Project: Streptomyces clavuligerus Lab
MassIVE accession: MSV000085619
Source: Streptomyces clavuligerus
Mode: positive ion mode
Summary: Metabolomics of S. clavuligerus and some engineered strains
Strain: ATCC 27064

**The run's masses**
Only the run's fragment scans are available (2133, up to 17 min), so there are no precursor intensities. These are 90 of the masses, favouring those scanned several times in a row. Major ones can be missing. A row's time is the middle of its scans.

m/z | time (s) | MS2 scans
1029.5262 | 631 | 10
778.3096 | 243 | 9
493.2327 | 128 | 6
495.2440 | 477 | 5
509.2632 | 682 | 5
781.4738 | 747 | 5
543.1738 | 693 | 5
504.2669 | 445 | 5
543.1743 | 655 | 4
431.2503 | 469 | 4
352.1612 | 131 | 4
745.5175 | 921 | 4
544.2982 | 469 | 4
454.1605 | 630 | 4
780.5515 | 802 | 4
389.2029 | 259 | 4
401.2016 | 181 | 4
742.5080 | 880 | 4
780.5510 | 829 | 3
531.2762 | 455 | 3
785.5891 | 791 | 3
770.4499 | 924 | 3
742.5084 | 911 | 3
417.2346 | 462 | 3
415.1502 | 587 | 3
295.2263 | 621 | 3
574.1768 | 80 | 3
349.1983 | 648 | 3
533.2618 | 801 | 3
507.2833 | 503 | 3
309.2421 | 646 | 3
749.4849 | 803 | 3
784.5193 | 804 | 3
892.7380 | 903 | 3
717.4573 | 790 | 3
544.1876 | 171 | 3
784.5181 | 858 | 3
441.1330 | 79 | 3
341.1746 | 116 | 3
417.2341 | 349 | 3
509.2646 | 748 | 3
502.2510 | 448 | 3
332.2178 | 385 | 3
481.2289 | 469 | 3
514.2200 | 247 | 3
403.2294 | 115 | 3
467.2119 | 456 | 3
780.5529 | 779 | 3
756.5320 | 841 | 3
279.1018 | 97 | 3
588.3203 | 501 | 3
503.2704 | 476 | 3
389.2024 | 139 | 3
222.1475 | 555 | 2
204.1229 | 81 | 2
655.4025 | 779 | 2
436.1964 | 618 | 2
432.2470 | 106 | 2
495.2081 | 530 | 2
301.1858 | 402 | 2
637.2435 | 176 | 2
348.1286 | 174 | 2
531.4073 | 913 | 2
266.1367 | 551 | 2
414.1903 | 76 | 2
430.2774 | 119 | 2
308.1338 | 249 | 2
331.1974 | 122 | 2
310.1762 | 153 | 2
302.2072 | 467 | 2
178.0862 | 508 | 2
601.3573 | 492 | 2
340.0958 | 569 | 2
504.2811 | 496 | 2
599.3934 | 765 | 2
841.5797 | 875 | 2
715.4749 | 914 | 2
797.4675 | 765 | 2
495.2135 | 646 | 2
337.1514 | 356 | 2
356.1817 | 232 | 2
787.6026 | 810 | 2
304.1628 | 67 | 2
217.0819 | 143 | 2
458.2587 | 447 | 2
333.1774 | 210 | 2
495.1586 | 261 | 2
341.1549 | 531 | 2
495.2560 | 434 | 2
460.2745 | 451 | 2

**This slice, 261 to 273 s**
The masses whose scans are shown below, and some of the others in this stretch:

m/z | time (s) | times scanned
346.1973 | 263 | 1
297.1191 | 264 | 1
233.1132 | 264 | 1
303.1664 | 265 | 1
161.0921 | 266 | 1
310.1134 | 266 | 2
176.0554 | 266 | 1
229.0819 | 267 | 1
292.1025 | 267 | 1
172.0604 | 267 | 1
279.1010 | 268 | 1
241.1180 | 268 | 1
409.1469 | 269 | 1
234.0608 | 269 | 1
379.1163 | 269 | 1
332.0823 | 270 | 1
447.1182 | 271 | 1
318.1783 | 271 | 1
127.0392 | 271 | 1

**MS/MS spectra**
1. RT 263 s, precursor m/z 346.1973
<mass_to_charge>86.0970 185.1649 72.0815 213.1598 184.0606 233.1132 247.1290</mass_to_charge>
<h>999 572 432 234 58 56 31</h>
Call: C15H28N3O6+; most likely C15H27N3O6 as [M+H]+. No structure assigned. Estimated probability 0.98.
Peak assignments: 72.0815 C4H10N+; 86.0970 C5H12N+; 184.0606 C8H10NO4+; 185.1649 C10H21N2O+; 213.1598 C11H21N2O2+; 233.1132 C9H17N2O5+

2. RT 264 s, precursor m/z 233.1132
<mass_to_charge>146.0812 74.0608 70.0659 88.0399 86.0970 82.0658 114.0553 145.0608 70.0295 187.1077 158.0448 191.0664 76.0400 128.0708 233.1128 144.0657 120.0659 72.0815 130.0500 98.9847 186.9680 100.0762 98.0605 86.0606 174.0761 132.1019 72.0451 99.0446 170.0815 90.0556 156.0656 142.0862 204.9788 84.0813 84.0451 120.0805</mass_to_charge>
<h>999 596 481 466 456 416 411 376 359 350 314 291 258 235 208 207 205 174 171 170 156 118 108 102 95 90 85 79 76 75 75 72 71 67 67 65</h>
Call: C9H17N2O5+; most likely C9H16N2O5 as [M+H]+. No structure assigned. Estimated probability 0.92.
Peak assignments: 70.0295 C3H4NO+; 70.0659 C4H8N+; 72.0451 C3H6NO+; 72.0815 C4H10N+; 74.0608 C3H8NO+; 76.0400 C2H6NO2+; 82.0658 C5H8N+; 84.0451 C4H6NO+; 84.0813 C5H10N+; 86.0606 C4H8NO+; 86.0970 C5H12N+; 88.0399 C3H6NO2+; 90.0556 C3H8NO2+; 98.0605 C5H8NO+; 99.0446 C5H7O2+; 100.0762 C5H10NO+; 114.0553 C5H8NO2+; 120.0659 C4H10NO3+; 120.0805 C8H10N+; 128.0708 C6H10NO2+; 130.0500 C5H8NO3+; 132.1019 C6H14NO2+; 142.0862 C7H12NO2+ loss of C2H5NO3; 144.0657 C6H10NO3+ loss of C3H7NO2; 145.0608 C5H9N2O3+ loss of C4H8O2; 146.0812 C6H12NO3+ loss of C3H5NO2; 156.0656 C7H10NO3+ loss of C2H7NO2; 158.0448 C6H8NO4+ loss of C3H9NO; 170.0815 C8H12NO3+ loss of CH5NO2; 174.0761 C7H12NO4+ loss of C2H5NO; 187.1077 C8H15N2O3+ loss of CH2O2; 191.0664 C6H11N2O5+ loss of C3H6; 233.1128 precursor

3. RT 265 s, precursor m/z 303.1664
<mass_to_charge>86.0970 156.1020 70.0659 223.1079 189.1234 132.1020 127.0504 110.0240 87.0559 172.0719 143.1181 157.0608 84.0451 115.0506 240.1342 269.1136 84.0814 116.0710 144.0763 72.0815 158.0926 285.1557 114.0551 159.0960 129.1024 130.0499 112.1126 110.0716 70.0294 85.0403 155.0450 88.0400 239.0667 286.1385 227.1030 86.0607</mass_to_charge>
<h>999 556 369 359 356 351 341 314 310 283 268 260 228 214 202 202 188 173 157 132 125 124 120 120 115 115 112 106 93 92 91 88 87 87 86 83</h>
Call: C12H23N4O5+; most likely C12H22N4O5 as [M+H]+. No structure assigned. Estimated probability 0.95.
Chance of each structure for C12H22N4O5 [M+H]+: Asn-Gly-Ile, CCC(C)C(NC(=O)CNC(=O)C(N)CC(N)=O)C(=O)O 0.11; Asn-Gly-Leu, CC(C)CC(NC(=O)CNC(=O)C(N)CC(N)=O)C(=O)O 0.06; none of these 0.83
Peak assignments: 70.0294 C3H4NO+; 70.0659 C4H8N+; 72.0815 C4H10N+; 84.0451 C4H6NO+; 84.0814 C5H10N+; 85.0403 C3H5N2O+; 86.0607 C4H8NO+; 86.0970 C5H12N+; 87.0559 C3H7N2O+; 88.0400 C3H6NO2+; 110.0240 C5H4NO2+; 110.0716 C5H8N3+; 112.1126 C7H14N+; 114.0551 C5H8NO2+; 115.0506 C4H7N2O2+; 116.0710 C5H10NO2+; 127.0504 C5H7N2O2+; 129.1024 C6H13N2O+; 130.0499 C5H8NO3+; 132.1020 C6H14NO2+; 143.1181 C7H15N2O+; 144.0763 C5H10N3O2+; 155.0450 C6H7N2O3+; 156.1020 C8H14NO2+; 157.0608 C6H9N2O3+; 158.0926 C6H12N3O2+; 172.0719 C6H10N3O3+; 189.1234 C8H17N2O3+; 223.1079 C11H15N2O3+; 227.1030 C10H15N2O4+ loss of C2H8N2O; 240.1342 C11H18N3O3+ loss of CH5NO2; 285.1557 C12H21N4O4+ loss of H2O

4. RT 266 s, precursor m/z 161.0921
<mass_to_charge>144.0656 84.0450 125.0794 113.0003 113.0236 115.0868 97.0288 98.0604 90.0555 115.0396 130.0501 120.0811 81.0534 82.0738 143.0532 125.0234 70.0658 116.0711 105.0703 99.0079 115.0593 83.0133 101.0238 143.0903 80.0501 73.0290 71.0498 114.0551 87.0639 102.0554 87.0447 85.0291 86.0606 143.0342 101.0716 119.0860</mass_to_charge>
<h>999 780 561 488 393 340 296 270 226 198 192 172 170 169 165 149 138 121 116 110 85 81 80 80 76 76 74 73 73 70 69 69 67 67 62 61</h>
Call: Mass differences fit NH3 to 144.0656, CH5N to 130.0501, CH3NO to 116.0711, CH2O2 to 115.0868. Low-mass fragments fit 144.0656 C6H10NO3+, 130.0501 C5H8NO3+, 116.0711 C5H10NO2+, 115.0868 C5H11N2O+, 115.0396 C5H7O3+, 114.0551 C5H8NO2+, 102.0554 C4H8NO2+, 101.0716 C4H9N2O+, 101.0238 C4H5O3+, 98.0604 C5H8NO+, 90.0555 C3H8NO2+, 87.0447 C4H7O2+, 86.0606 C4H8NO+, 84.0450 C4H6NO+, 73.0290 C3H5O2+, 71.0498 C4H7O+. Formula: undetermined. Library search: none.

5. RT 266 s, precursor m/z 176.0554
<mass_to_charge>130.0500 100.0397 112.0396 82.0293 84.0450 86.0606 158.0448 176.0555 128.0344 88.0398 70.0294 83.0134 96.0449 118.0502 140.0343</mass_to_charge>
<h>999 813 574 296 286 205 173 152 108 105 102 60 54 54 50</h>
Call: Composition C6H10NO5+; not identified further. Estimated probability 0.99.
Peak assignments: 70.0294 C3H4NO+; 82.0293 C4H4NO+ loss of C2H6O4; 83.0134 C4H3O2+ loss of C2H7NO3; 84.0450 C4H6NO+ loss of C2H4O4; 86.0606 C4H8NO+ loss of C2H2O4; 88.0398 C3H6NO2+ loss of C3H4O3; 96.0449 C5H6NO+ loss of CH4O4; 100.0397 C4H6NO2+ loss of C2H4O3; 112.0396 C5H6NO2+ loss of CH2O2 + H2O; 118.0502 C4H8NO3+ loss of C2H2O2; 128.0344 C5H6NO3+ loss of CH4O2; 130.0500 C5H8NO3+ loss of CH2O2; 140.0343 C6H6NO3+ loss of 2 H2O; 158.0448 C6H8NO4+ loss of H2O; 176.0555 precursor

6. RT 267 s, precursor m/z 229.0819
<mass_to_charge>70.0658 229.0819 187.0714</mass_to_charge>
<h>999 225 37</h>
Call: Best ion formula, uncertain: C9H13N2O5+. Estimated probability 0.85.
Peak assignments: 70.0658 C4H8N+; 229.0819 precursor

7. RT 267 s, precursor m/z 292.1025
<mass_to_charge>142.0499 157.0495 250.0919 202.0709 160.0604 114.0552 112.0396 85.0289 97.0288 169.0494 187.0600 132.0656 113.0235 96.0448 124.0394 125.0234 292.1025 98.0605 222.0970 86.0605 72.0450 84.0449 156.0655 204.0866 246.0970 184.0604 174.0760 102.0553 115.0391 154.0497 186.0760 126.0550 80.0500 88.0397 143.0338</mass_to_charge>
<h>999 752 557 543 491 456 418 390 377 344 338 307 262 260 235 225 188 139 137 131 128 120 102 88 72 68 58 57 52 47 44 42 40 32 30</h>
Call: Composition C11H18NO8+; not identified further. Estimated probability 1.00.
Peak assignments: 72.0450 C3H6NO+; 84.0449 C4H6NO+; 85.0289 C4H5O2+; 86.0605 C4H8NO+; 96.0448 C5H6NO+; 97.0288 C5H5O2+; 98.0605 C5H8NO+; 102.0553 C4H8NO2+; 112.0396 C5H6NO2+; 113.0235 C5H5O3+; 114.0552 C5H8NO2+; 115.0391 C5H7O3+; 124.0394 C6H6NO2+; 125.0234 C6H5O3+; 126.0550 C6H8NO2+; 132.0656 C5H10NO3+; 142.0499 C6H8NO3+; 154.0497 C7H8NO3+; 156.0655 C7H10NO3+; 157.0495 C7H9O4+; 160.0604 C6H10NO4+; 169.0494 C8H9O4+; 174.0760 C7H12NO4+; 184.0604 C8H10NO4+; 186.0760 C8H12NO4+; 187.0600 C8H11O5+; 202.0709 C8H12NO5+ loss of C3H6O3; 204.0866 C8H14NO5+ loss of C3H4O3; 222.0970 C8H16NO6+ loss of C3H2O2; 246.0970 C10H16NO6+ loss of CH2O2; 250.0919 C9H16NO7+ loss of C2H2O; 292.1025 precursor

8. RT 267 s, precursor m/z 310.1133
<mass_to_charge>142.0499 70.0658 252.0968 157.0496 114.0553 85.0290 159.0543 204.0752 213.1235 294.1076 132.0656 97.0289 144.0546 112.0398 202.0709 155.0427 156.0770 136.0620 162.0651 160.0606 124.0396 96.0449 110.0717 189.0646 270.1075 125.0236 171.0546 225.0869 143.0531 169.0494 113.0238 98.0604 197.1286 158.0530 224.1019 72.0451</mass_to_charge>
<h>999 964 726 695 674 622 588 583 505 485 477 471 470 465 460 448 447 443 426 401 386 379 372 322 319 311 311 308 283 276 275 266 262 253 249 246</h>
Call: Composition C11H20NO9+; not identified further. Another ion of the same compound would help confirm this. Estimated probability 0.90.
Peak assignments: 70.0658 C4H8N+; 72.0451 C3H6NO+; 85.0290 C4H5O2+; 96.0449 C5H6NO+; 97.0289 C5H5O2+; 98.0604 C5H8NO+; 112.0398 C5H6NO2+; 113.0238 C5H5O3+; 114.0553 C5H8NO2+; 124.0396 C6H6NO2+; 125.0236 C6H5O3+; 132.0656 C5H10NO3+; 142.0499 C6H8NO3+; 157.0496 C7H9O4+; 160.0606 C6H10NO4+; 169.0494 C8H9O4+; 202.0709 C8H12NO5+

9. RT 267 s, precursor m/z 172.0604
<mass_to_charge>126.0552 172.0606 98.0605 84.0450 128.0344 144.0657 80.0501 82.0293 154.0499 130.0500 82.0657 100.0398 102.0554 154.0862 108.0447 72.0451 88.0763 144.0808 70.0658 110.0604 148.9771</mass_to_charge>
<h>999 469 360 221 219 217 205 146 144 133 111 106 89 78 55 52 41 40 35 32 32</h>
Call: C7H10NO4+; most likely C7H9NO4 as [M+H]+. No structure assigned. Estimated probability 0.83.
Peak assignments: 72.0451 C3H6NO+; 80.0501 C5H6N+ loss of C2H4O4; 82.0293 C4H4NO+ loss of C3H6O3; 82.0657 C5H8N+ loss of C2H2O4; 84.0450 C4H6NO+ loss of C3H4O3; 88.0763 C4H10NO+ loss of C3O3; 98.0605 C5H8NO+ loss of C2H2O3; 100.0398 C4H6NO2+ loss of C3H4O2; 102.0554 C4H8NO2+ loss of C3H2O2; 108.0447 C6H6NO+ loss of CH2O2 + H2O; 126.0552 C6H8NO2+ loss of CH2O2; 128.0344 C5H6NO3+ loss of C2H4O; 130.0500 C5H8NO3+ loss of C2H2O; 144.0657 C6H10NO3+ loss of CO; 154.0499 C7H8NO3+ loss of H2O; 172.0606 precursor

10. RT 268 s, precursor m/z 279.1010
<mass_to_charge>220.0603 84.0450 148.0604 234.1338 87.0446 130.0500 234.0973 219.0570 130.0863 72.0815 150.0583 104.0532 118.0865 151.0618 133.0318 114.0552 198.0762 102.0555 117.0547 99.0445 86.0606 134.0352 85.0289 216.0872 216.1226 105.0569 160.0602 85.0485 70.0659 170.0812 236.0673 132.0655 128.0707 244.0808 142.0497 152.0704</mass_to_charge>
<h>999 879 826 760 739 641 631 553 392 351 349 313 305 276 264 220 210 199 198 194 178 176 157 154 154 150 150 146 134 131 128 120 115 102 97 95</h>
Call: Mass differences fit C5H7NO3 to 150.0583. Low-mass fragments fit 170.0812 C8H12NO3+, 151.0618 C6H7N4O+, 142.0497 C6H8NO3+, 132.0655 C5H10NO3+, 130.0863 C6H12NO2+, 130.0500 C5H8NO3+, 128.0707 C6H10NO2+, 118.0865 C5H12NO2+, 117.0547 C5H9O3+, 114.0552 C5H8NO2+, 102.0555 C4H8NO2+, 99.0445 C5H7O2+, 87.0446 C4H7O2+, 86.0606 C4H8NO+, 85.0289 C4H5O2+, 84.0450 C4H6NO+. Formula: undetermined. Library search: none.

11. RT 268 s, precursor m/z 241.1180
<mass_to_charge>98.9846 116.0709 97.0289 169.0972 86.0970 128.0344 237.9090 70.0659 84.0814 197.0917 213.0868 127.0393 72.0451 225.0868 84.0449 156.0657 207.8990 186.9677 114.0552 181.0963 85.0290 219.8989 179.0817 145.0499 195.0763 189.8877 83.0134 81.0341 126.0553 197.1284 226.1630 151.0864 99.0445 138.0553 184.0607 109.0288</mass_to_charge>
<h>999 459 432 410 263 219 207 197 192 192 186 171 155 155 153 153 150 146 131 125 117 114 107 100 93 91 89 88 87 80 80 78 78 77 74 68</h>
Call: Best ion formula, uncertain: C11H17N2O4+. Another ion of the same compound would help confirm this. Estimated probability 0.52.
Peak assignments: 70.0659 C4H8N+; 72.0451 C3H6NO+; 81.0341 C5H5O+; 83.0134 C4H3O2+; 84.0449 C4H6NO+; 84.0814 C5H10N+; 85.0290 C4H5O2+; 86.0970 C5H12N+; 97.0289 C5H5O2+; 99.0445 C5H7O2+; 109.0288 C6H5O2+; 114.0552 C5H8NO2+; 116.0709 C5H10NO2+; 126.0553 C6H8NO2+; 127.0393 C6H7O3+; 128.0344 C5H6NO3+; 138.0553 C7H8NO2+; 145.0499 C6H9O4+ loss of C5H8N2; 151.0864 C8H11N2O+ loss of C3H6O3; 156.0657 C7H10NO3+ loss of C4H7NO; 169.0972 C8H13N2O2+ loss of C3H4O2; 179.0817 C9H11N2O2+ loss of C2H6O2; 184.0607 C8H10NO4+ loss of C3H7N; 195.0763 C9H11N2O3+ loss of C2H6O; 197.0917 C9H13N2O3+ loss of C2H4O; 197.1284 C10H17N2O2+ loss of CO2; 213.0868 C9H13N2O4+ loss of C2H4; 225.0868 C10H13N2O4+ loss of CH4

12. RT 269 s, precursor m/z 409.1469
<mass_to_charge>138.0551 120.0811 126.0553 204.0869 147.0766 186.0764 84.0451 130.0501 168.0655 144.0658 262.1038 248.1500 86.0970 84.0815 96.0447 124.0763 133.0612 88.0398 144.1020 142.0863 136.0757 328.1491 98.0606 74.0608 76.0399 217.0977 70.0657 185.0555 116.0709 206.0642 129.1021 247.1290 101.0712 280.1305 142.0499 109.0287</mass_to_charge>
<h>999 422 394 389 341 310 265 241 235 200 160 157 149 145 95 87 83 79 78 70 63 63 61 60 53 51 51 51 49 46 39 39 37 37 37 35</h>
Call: C15H25N2O11+; most likely C15H24N2O11 as [M+H]+. No structure assigned. Estimated probability 0.76.
Peak assignments: 70.0657 C4H8N+; 74.0608 C3H8NO+; 76.0399 C2H6NO2+; 84.0451 C4H6NO+; 84.0815 C5H10N+; 86.0970 C5H12N+; 88.0398 C3H6NO2+; 96.0447 C5H6NO+; 98.0606 C5H8NO+; 116.0709 C5H10NO2+; 120.0811 C8H10N+; 124.0763 C7H10NO+; 126.0553 C6H8NO2+; 130.0501 C5H8NO3+; 133.0612 C4H9N2O3+; 136.0757 C8H10NO+; 138.0551 C7H8NO2+; 142.0863 C7H12NO2+; 144.0658 C6H10NO3+; 144.1020 C7H14NO2+; 147.0766 C5H11N2O3+; 168.0655 C8H10NO3+; 185.0555 C7H9N2O4+; 186.0764 C8H12NO4+; 204.0869 C8H14NO5+; 217.0977 C12H13N2O2+; 248.1500 C11H22NO5+

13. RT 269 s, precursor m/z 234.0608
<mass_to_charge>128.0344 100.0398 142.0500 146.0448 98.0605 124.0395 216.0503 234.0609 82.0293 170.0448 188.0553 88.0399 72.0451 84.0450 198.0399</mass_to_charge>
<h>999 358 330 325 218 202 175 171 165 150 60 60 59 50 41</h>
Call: C8H12NO7+; most likely C8H11NO7 as [M+H]+. No structure assigned. Estimated probability 0.91.
Peak assignments: 72.0451 C3H6NO+; 82.0293 C4H4NO+; 84.0450 C4H6NO+; 88.0399 C3H6NO2+; 98.0605 C5H8NO+; 100.0398 C4H6NO2+; 124.0395 C6H6NO2+; 128.0344 C5H6NO3+; 142.0500 C6H8NO3+ loss of C2H4O4; 146.0448 C5H8NO4+ loss of C3H4O3; 170.0448 C7H8NO4+ loss of CH2O2 + H2O; 188.0553 C7H10NO5+ loss of CH2O2; 198.0399 C8H8NO5+ loss of 2 H2O; 216.0503 C8H10NO6+ loss of H2O; 234.0609 precursor

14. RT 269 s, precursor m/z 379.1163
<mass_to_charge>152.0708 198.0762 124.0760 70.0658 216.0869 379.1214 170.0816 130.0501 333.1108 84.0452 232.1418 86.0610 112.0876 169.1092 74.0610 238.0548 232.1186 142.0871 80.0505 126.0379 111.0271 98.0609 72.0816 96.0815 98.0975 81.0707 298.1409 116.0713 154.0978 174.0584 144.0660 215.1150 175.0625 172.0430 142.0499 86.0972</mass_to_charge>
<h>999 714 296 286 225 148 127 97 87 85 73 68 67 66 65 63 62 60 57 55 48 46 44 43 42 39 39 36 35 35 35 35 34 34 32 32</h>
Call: Low-mass fragments fit 170.0816 C8H12NO3+, 169.1092 C7H13N4O+, 152.0708 C8H10NO2+, 130.0501 C5H8NO3+, 124.0760 C7H10NO+, 112.0876 C5H10N3+. Formula: undetermined. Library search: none.

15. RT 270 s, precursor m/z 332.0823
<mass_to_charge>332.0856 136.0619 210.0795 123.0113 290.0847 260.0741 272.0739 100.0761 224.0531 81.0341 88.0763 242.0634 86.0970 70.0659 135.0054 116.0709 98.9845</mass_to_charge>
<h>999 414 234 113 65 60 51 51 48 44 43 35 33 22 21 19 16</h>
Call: Low-mass fragments fit 136.0619 C5H6N5+, 100.0761 C5H10NO+, 88.0763 C4H10NO+, 86.0970 C5H12N+, 81.0341 C5H5O+. Formula: undetermined. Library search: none.

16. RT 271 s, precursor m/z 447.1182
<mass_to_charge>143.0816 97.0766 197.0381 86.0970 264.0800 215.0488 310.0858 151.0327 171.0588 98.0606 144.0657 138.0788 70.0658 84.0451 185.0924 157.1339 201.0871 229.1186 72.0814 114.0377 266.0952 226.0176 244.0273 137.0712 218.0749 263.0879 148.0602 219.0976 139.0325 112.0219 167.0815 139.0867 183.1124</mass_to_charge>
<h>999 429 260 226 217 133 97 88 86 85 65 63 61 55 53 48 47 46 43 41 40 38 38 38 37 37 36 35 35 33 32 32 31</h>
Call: [M+H]+ of C16H22N4O9S; best candidate, uncertain: Cephamycin C, COC1(NC(=O)CCCC(N)C(=O)O)C(=O)N2C(C(=O)O)=C(COC(N)=O)CSC21. Estimated probability 0.67.
Chance of each structure for C16H22N4O9S [M+H]+: Cephamycin C, COC1(NC(=O)CCCC(N)C(=O)O)C(=O)N2C(C(=O)O)=C(COC(N)=O)CSC21 0.67; none of these 0.33
Peak assignments: 70.0658 C4H8N+; 72.0814 C4H10N+; 84.0451 C4H6NO+; 86.0970 C5H12N+; 97.0766 C5H9N2+; 98.0606 C5H8NO+; 114.0377 C5H8NS+; 143.0816 C6H11N2O2+; 144.0657 C6H10NO3+; 151.0327 C7H7N2S+; 157.1339 C8H17N2O+; 171.0588 C7H11N2OS+; 185.0924 C8H13N2O3+; 201.0871 C8H13N2O4+; 229.1186 C10H17N2O4+; 264.0800 C12H14N3O2S+; 310.0858 C13H16N3O4S+

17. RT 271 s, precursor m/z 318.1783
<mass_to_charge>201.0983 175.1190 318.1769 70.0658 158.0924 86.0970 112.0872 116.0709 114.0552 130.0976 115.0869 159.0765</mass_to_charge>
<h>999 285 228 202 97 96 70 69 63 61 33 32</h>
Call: Low-mass fragments fit 158.0924 C6H12N3O2+, 130.0976 C5H12N3O+, 116.0709 C5H10NO2+, 114.0552 C5H8NO2+, 112.0872 C5H10N3+, 86.0970 C5H12N+. Formula: undetermined. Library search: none.

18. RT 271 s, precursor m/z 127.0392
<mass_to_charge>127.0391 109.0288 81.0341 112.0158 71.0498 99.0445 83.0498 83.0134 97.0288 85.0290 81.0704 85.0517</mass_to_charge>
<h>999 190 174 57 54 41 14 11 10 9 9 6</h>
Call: Composition C6H7O3+; not identified further. Estimated probability 1.00.
Peak assignments: 71.0498 C4H7O+ loss of C2O2; 81.0341 C5H5O+ loss of CH2O2; 83.0134 C4H3O2+ loss of C2H4O; 83.0498 C5H7O+ loss of CO2; 85.0290 C4H5O2+ loss of C2H2O; 97.0288 C5H5O2+ loss of CH2O; 99.0445 C5H7O2+ loss of CO; 109.0288 C6H5O2+ loss of H2O; 112.0158 C5H4O3+•; 127.0391 precursor

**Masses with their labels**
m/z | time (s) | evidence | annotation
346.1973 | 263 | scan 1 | probably C15H27N3O6 [M+H]+
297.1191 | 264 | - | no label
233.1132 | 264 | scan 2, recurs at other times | probably C9H16N2O5 [M+H]+ (perhaps background, or a peak's tail)
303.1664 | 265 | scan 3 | probably C12H22N4O5 [M+H]+
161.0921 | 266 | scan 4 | no label
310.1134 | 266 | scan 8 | probably C11H20NO9+
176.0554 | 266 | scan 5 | C6H10NO5+
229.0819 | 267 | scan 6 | tentatively C9H13N2O5+
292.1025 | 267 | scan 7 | C11H18NO8+
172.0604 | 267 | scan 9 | probably C7H9NO4 [M+H]+
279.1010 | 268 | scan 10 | no label
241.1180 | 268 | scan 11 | tentatively C11H17N2O4+
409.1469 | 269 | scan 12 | probably C15H24N2O11 [M+H]+
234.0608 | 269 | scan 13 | probably C8H11NO7 [M+H]+
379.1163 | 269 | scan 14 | no label
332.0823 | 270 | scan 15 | no label
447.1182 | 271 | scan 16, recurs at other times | tentatively Cephamycin C, C16H22N4O9S [M+H]+ (perhaps background, or a peak's tail)
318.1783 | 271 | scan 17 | no label
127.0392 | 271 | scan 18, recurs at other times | C6H7O3+ (perhaps background, or a peak's tail)